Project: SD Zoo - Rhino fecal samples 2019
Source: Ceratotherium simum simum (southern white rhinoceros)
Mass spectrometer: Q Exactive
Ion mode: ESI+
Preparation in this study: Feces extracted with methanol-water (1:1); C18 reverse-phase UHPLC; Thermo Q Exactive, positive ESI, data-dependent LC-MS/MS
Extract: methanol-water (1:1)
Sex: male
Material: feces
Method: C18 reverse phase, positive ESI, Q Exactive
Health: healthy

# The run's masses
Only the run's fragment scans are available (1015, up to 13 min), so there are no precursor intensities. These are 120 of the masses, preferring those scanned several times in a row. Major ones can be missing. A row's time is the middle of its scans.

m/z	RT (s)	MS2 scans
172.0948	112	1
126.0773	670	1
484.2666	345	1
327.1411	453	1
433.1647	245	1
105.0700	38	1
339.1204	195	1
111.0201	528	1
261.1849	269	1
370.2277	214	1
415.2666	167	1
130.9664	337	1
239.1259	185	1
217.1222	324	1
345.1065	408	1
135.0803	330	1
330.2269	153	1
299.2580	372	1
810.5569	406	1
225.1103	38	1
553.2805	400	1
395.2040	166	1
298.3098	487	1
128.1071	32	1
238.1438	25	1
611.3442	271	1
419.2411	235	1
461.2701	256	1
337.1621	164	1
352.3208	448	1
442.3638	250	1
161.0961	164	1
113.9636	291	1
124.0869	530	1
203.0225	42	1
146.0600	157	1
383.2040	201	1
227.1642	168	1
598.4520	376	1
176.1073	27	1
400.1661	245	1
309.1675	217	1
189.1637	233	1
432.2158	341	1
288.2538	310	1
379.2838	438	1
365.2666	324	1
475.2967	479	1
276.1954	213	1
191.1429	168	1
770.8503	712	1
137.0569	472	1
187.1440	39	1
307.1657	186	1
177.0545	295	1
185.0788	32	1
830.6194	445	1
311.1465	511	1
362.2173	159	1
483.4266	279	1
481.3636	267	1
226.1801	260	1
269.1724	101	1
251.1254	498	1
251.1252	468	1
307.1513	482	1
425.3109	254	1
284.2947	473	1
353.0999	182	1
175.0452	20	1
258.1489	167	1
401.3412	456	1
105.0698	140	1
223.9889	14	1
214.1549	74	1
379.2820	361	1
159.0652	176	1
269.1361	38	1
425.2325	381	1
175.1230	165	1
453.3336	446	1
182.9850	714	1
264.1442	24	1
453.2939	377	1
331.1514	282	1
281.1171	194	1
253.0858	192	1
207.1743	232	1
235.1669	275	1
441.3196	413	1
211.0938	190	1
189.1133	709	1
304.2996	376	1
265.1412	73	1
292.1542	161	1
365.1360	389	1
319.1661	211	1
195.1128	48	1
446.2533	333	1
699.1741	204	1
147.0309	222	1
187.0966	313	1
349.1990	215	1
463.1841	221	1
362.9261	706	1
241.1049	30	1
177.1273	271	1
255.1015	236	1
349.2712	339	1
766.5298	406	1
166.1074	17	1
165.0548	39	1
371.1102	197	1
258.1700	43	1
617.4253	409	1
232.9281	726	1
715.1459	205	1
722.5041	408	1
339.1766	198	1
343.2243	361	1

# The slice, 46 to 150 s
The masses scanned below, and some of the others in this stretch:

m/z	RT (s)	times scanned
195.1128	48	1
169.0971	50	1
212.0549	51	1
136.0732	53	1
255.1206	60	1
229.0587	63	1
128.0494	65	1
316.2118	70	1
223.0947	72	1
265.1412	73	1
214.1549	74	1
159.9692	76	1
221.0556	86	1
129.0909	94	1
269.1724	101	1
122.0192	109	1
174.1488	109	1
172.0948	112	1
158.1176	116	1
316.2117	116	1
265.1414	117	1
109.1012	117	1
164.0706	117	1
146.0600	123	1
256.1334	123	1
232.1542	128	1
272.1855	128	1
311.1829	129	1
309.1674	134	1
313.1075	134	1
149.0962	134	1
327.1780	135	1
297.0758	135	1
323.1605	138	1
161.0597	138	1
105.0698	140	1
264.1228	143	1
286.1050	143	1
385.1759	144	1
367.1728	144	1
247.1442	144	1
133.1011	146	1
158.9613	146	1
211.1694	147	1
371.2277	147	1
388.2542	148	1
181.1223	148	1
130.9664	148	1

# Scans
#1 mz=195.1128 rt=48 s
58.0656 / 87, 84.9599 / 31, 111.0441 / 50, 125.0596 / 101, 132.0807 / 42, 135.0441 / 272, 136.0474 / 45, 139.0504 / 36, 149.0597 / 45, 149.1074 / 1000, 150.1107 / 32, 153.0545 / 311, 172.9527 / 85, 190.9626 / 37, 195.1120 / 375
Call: Likely formula C10H14N2O2 ([M+H]+, ion C10H15N2O2+). Confidence 0.89.
Annotated peaks: 195.1120 = C10H15N2O2+ precursor | 149.1074 = C9H13N2+ (loss of CH2O2) | 149.0597 = C9H9O2+ (loss of CH6N2) | 135.0441 = C8H7O2+ (loss of C2H8N2) | 132.0807 = C9H10N+ (loss of CH5NO2) | 125.0596 = C7H9O2+ (loss of C3H6N2) | 111.0441 = C6H7O2+ (loss of C4H8N2) | 58.0656 = C3H8N+

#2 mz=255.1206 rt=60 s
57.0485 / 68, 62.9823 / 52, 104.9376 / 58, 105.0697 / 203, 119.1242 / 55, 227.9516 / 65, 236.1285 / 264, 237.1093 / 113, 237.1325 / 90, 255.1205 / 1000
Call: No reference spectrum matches. No confident formula. Precursor loses H2O to 237.1093. Low-mass fragments fit 105.0697 C8H9+.

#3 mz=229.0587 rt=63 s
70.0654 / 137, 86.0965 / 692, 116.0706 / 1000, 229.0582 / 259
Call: Best ion formula, uncertain: C10H10N2NaO3+. Another ion of the same compound would help confirm this.

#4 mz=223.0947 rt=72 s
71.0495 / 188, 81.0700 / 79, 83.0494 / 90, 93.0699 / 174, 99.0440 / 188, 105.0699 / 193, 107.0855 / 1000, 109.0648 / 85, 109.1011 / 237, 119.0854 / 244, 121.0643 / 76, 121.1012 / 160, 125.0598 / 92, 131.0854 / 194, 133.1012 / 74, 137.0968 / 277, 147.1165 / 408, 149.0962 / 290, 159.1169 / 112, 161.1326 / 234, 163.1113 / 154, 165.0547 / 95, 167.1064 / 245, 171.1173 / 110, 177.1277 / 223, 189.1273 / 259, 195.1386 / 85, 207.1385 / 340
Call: Best ion formula, uncertain: C10H16NaO4+. This spectrum alone may not be enough to confirm it. Confidence 0.69.
Annotated peaks: 149.0962 = C10H13O+ | 137.0968 = C9H13O+ (loss of CH3NaO3) | 131.0854 = C10H11+ | 125.0598 = C7H9O2+ (loss of C3H7NaO2) | 121.1012 = C9H13+ | 121.0643 = C8H9O+ | 119.0854 = C9H11+ | 109.1011 = C8H13+ | 109.0648 = C7H9O+ | 107.0855 = C8H11+ | 105.0699 = C8H9+ | 99.0440 = C5H7O2+ | 93.0699 = C7H9+ | 83.0494 = C5H7O+ | 81.0700 = C6H9+ | 71.0495 = C4H7O+

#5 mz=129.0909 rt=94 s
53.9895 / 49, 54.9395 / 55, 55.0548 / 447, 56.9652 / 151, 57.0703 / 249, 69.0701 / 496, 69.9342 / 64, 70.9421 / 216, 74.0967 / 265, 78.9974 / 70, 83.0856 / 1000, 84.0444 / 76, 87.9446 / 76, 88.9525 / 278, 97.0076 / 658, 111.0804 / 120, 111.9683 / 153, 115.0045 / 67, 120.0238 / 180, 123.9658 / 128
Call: Likely formula C7H12O2 ([M+H]+, ion C7H13O2+). Confidence 0.95. Likely class: Lactones.
Annotated peaks: 111.0804 = C7H11O+ (loss of H2O) | 83.0856 = C6H11+ (loss of CH2O2) | 69.0701 = C5H9+ (loss of C2H4O2) | 57.0703 = C4H9+ (loss of C3H4O2) | 55.0548 = C4H7+ (loss of C3H6O2)

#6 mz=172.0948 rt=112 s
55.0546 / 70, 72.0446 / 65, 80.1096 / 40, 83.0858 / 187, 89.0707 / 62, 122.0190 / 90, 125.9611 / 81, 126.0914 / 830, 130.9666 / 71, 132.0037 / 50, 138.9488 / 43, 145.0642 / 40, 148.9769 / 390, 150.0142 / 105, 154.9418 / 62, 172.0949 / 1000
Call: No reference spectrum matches. No confident formula.

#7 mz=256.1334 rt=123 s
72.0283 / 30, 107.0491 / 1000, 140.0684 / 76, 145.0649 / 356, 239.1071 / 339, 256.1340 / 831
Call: Ion formula C16H18NO2+; adduct and structure open. Confidence 1.00. Likely class: Isoquinolines and derivatives.
Annotated peaks: 256.1340 = C16H18NO2+ precursor | 239.1071 = C16H15O2+ (loss of NH3) | 145.0649 = C10H9O+ | 107.0491 = C7H7O+

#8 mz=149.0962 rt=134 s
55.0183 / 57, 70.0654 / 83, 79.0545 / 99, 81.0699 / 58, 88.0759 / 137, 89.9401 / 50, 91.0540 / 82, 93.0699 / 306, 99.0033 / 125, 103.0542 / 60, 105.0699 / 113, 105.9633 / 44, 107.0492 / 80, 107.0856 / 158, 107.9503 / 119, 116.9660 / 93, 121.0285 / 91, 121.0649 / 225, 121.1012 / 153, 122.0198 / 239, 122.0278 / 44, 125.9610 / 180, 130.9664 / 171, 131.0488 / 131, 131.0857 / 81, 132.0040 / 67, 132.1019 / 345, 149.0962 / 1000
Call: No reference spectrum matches. No confident formula. Precursor loses H2O to 131.0857, CO to 121.1012, C2H4 to 121.0649, C2H2O to 107.0856. Low-mass fragments fit 131.0857 C10H11+, 121.1012 C9H13+, 121.0649 C8H9O+, 107.0856 C8H11+, 107.0492 C7H7O+, 105.0699 C8H9+, 103.0542 C8H7+, 93.0699 C7H9+, 91.0540 C7H7+, 81.0699 C6H9+, 79.0545 C6H7+, 55.0183 C3H3O+.

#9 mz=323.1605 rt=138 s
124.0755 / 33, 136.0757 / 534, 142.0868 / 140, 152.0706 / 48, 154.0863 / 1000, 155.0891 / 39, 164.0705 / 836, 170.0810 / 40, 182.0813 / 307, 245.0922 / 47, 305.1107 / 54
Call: Ion formula C16H23N2O5+; adduct and structure open. Confidence 0.95.
Annotated peaks: 245.0922 = C13H13N2O3+ | 182.0813 = C9H12NO3+ | 164.0705 = C9H10NO2+ | 154.0863 = C8H12NO2+ | 152.0706 = C8H10NO2+ | 142.0868 = C7H12NO2+ | 136.0757 = C8H10NO+

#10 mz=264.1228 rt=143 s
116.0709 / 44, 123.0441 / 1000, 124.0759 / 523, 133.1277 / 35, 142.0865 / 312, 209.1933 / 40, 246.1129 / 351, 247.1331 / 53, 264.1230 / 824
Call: Likely formula C14H17NO4 ([M+H]+, ion C14H18NO4+). Confidence 0.94.
Annotated peaks: 264.1230 = C14H18NO4+ precursor | 246.1129 = C14H16NO3+ (loss of H2O) | 142.0865 = C7H12NO2+ | 124.0759 = C7H10NO+ | 123.0441 = C7H7O2+ | 116.0709 = C5H10NO2+

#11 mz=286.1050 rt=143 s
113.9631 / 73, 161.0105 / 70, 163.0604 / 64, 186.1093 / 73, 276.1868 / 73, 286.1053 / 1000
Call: Comes out with scan 10, and together they fit one molecule, C14H17NO4, as [M+H]+ there and [M+Na]+ here. So this ion is probably C14H17NNaO4+.

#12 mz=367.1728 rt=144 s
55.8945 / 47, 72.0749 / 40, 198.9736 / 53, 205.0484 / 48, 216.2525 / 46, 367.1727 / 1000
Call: Best ion formula, uncertain: C17H28NaO7+. Another ion of the same compound would help confirm this.

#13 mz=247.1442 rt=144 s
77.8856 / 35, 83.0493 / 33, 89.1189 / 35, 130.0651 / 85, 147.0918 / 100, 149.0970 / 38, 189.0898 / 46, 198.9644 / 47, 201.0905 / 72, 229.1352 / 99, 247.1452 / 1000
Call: Best ion formula, uncertain: C14H19N2O2+. Confidence 0.83.
Annotated peaks: 247.1452 = C14H19N2O2+ precursor | 201.0905 = C13H13O2+ (loss of CH6N2) | 149.0970 = C10H13O+ (loss of C4H6N2O) | 147.0918 = C9H11N2+ | 130.0651 = C9H8N+ | 83.0493 = C5H7O+

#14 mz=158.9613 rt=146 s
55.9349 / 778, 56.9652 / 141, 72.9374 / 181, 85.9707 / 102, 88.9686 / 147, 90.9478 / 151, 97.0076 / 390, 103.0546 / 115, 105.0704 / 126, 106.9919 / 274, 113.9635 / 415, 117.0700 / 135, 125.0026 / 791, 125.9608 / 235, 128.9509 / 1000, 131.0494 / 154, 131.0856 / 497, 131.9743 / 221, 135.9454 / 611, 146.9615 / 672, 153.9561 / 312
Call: Likely salt cluster ion. Confidence 0.80.

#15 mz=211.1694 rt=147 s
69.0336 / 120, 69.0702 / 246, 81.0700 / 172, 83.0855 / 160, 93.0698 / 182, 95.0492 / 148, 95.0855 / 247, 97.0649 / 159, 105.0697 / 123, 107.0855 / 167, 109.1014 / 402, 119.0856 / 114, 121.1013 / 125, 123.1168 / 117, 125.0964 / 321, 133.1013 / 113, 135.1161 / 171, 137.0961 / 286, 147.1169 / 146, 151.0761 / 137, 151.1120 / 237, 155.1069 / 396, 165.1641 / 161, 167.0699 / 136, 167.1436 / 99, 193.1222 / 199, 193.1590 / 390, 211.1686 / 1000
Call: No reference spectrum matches. No confident formula. Precursor loses H2O to 193.1590, CH2O2 to 165.1641, C4H8 to 155.1069. Low-mass fragments fit 167.1436 C11H19O+, 165.1641 C12H21+, 155.1069 C9H15O2+, 151.1120 C10H15O+, 137.0961 C9H13O+, 125.0964 C8H13O+, 123.1168 C9H15+, 121.1013 C9H13+, 109.1014 C8H13+, 107.0855 C8H11+, 97.0649 C6H9O+, 95.0855 C7H11+, 95.0492 C6H7O+, 93.0698 C7H9+, 83.0855 C6H11+, 81.0700 C6H9+, 69.0702 C5H9+, 69.0336 C4H5O+.

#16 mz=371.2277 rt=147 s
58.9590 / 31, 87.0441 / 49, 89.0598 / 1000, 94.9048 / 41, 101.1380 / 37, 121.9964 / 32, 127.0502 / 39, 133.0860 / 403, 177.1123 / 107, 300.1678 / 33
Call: Best structure, with high confidence: Octaethylene glycol, OCCOCCOCCOCCOCCOCCOCCOCCO (C16H34O9, [M+H]+). Confidence 0.90. Likely class: Organooxygen compounds.
Annotated peaks: 177.1123 = C8H17O4+ (*CCOCCOCCOCCO) | 133.0860 = C6H13O3+ (*CCOCCOCCO) | 89.0598 = C4H9O2+ (*CCOCCO) | 87.0441 = C4H7O2+
Chance of each structure for C16H34O9 [M+H]+: 0.90 Octaethylene glycol, OCCOCCOCCOCCOCCOCCOCCOCCO | 0.10 something else

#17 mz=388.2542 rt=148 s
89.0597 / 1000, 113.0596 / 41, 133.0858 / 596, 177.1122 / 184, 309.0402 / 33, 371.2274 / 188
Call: Appears at about the same time as scan 16, and the two masses fit one molecule, C16H34O9, as [M+H]+ there and [M+NH4]+ here. [M+NH4]+ of C16H34O9, probably Octaethylene glycol, OCCOCCOCCOCCOCCOCCOCCOCCO. Confidence 0.89. Likely class: Organooxygen compounds.
Annotated peaks: 371.2274 = C16H35O9+ (loss of NH3) | 177.1122 = C8H17O4+ (*CCOCCOCCOCCO) | 133.0858 = C6H13O3+ (*CCOCCOCCO) | 113.0596 = C6H9O2+ | 89.0597 = C4H9O2+ (*CCOCCO)
Chance of each structure for C16H34O9 [M+NH4]+: 0.89 Octaethylene glycol, OCCOCCOCCOCCOCCOCCOCCOCCO | 0.11 something else

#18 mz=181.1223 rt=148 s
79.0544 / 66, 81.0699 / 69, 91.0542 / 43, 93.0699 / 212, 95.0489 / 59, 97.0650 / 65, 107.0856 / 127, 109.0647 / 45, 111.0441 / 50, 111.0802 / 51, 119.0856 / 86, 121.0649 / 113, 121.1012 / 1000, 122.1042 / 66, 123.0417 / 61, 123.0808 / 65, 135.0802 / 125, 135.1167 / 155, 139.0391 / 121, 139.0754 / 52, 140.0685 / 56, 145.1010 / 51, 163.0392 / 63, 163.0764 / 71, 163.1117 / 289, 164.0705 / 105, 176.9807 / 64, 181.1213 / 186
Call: Likely formula C11H16O2 ([M+H]+, ion C11H17O2+). Confidence 0.80.
Annotated peaks: 181.1213 = C11H17O2+ precursor | 163.1117 = C11H15O+ (loss of H2O) | 145.1010 = C11H13+ (loss of 2 H2O) | 139.0754 = C8H11O2+ (loss of C3H6) | 135.1167 = C10H15+ (loss of CH2O2) | 135.0802 = C9H11O+ (loss of C2H6O) | 123.0808 = C8H11O+ (loss of C3H6O) | 121.1012 = C9H13+ (loss of C2H4O2) | 121.0649 = C8H9O+ (loss of C3H8O) | 119.0856 = C9H11+ (loss of C2H6O2) | 111.0802 = C7H11O+ (loss of C4H6O) | 111.0441 = C6H7O2+ (loss of C5H10) | 109.0647 = C7H9O+ (loss of C4H8O) | 107.0856 = C8H11+ (loss of C3H6O2) | 97.0650 = C6H9O+ (loss of C5H8O) | 95.0489 = C6H7O+ (loss of C5H10O) | 93.0699 = C7H9+ (loss of C4H8O2) | 91.0542 = C7H7+ (loss of C4H10O2) | 81.0699 = C6H9+ | 79.0544 = C6H7+

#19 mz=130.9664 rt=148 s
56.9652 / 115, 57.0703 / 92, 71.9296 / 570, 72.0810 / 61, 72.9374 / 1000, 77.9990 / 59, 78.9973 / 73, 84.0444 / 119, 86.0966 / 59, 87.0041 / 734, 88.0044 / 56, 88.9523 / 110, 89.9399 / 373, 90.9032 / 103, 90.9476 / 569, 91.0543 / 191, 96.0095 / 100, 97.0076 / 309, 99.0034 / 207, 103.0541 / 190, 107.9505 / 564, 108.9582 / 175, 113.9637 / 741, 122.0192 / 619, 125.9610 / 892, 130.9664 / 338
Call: Reads as iron adduct ion (FeC2H5NO2+). Confidence 0.97.

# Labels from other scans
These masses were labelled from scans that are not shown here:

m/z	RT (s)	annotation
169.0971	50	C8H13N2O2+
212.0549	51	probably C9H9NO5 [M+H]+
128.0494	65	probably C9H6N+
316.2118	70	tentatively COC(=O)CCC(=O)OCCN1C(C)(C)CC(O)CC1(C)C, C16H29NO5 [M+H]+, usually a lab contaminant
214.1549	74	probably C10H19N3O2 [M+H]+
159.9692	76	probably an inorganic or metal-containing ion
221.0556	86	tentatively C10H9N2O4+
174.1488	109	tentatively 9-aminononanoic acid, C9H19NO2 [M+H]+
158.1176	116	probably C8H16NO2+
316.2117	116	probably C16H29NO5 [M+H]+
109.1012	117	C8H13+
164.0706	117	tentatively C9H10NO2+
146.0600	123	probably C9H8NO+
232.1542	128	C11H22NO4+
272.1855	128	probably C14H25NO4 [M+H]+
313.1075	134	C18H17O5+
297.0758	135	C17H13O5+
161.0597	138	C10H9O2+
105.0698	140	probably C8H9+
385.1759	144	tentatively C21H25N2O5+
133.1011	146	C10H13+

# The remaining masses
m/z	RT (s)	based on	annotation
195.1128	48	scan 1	probably C10H14N2O2 [M+H]+
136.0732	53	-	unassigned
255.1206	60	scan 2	unassigned
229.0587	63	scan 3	tentatively C10H10N2NaO3+
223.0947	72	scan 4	tentatively C10H16NaO4+
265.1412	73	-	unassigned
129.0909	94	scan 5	probably C7H12O2 [M+H]+
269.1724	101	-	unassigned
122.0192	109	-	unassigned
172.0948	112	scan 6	unassigned
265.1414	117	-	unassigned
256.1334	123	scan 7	C16H18NO2+
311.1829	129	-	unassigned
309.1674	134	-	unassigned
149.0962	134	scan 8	unassigned
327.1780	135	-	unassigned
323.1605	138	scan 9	C16H23N2O5+
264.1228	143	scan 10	probably C14H17NO4 [M+H]+
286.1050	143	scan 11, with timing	probably [M+Na]+ of the molecule that gives 264.1228 (C14H17NO4)
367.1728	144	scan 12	tentatively C17H28NaO7+
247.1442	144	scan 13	tentatively C14H19N2O2+
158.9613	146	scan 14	probably a salt cluster ion
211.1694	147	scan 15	unassigned
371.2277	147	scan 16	Octaethylene glycol, C16H34O9 [M+H]+, usually a lab contaminant
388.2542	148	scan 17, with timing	probably [M+NH4]+ of the molecule that gives 371.2277 (Octaethylene glycol), usually a lab contaminant
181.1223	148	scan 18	probably C11H16O2 [M+H]+
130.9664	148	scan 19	probably an iron adduct ion

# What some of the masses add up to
- At 143 s, 2 masses probably come from one molecule, C14H17NO4: 264.1228 [M+H]+ and 286.1050 [M+Na]+.
- At 147 s, 2 masses probably come from one molecule, Octaethylene glycol (C16H34O9), usually a lab contaminant: 371.2277 [M+H]+ and 388.2542 [M+NH4]+.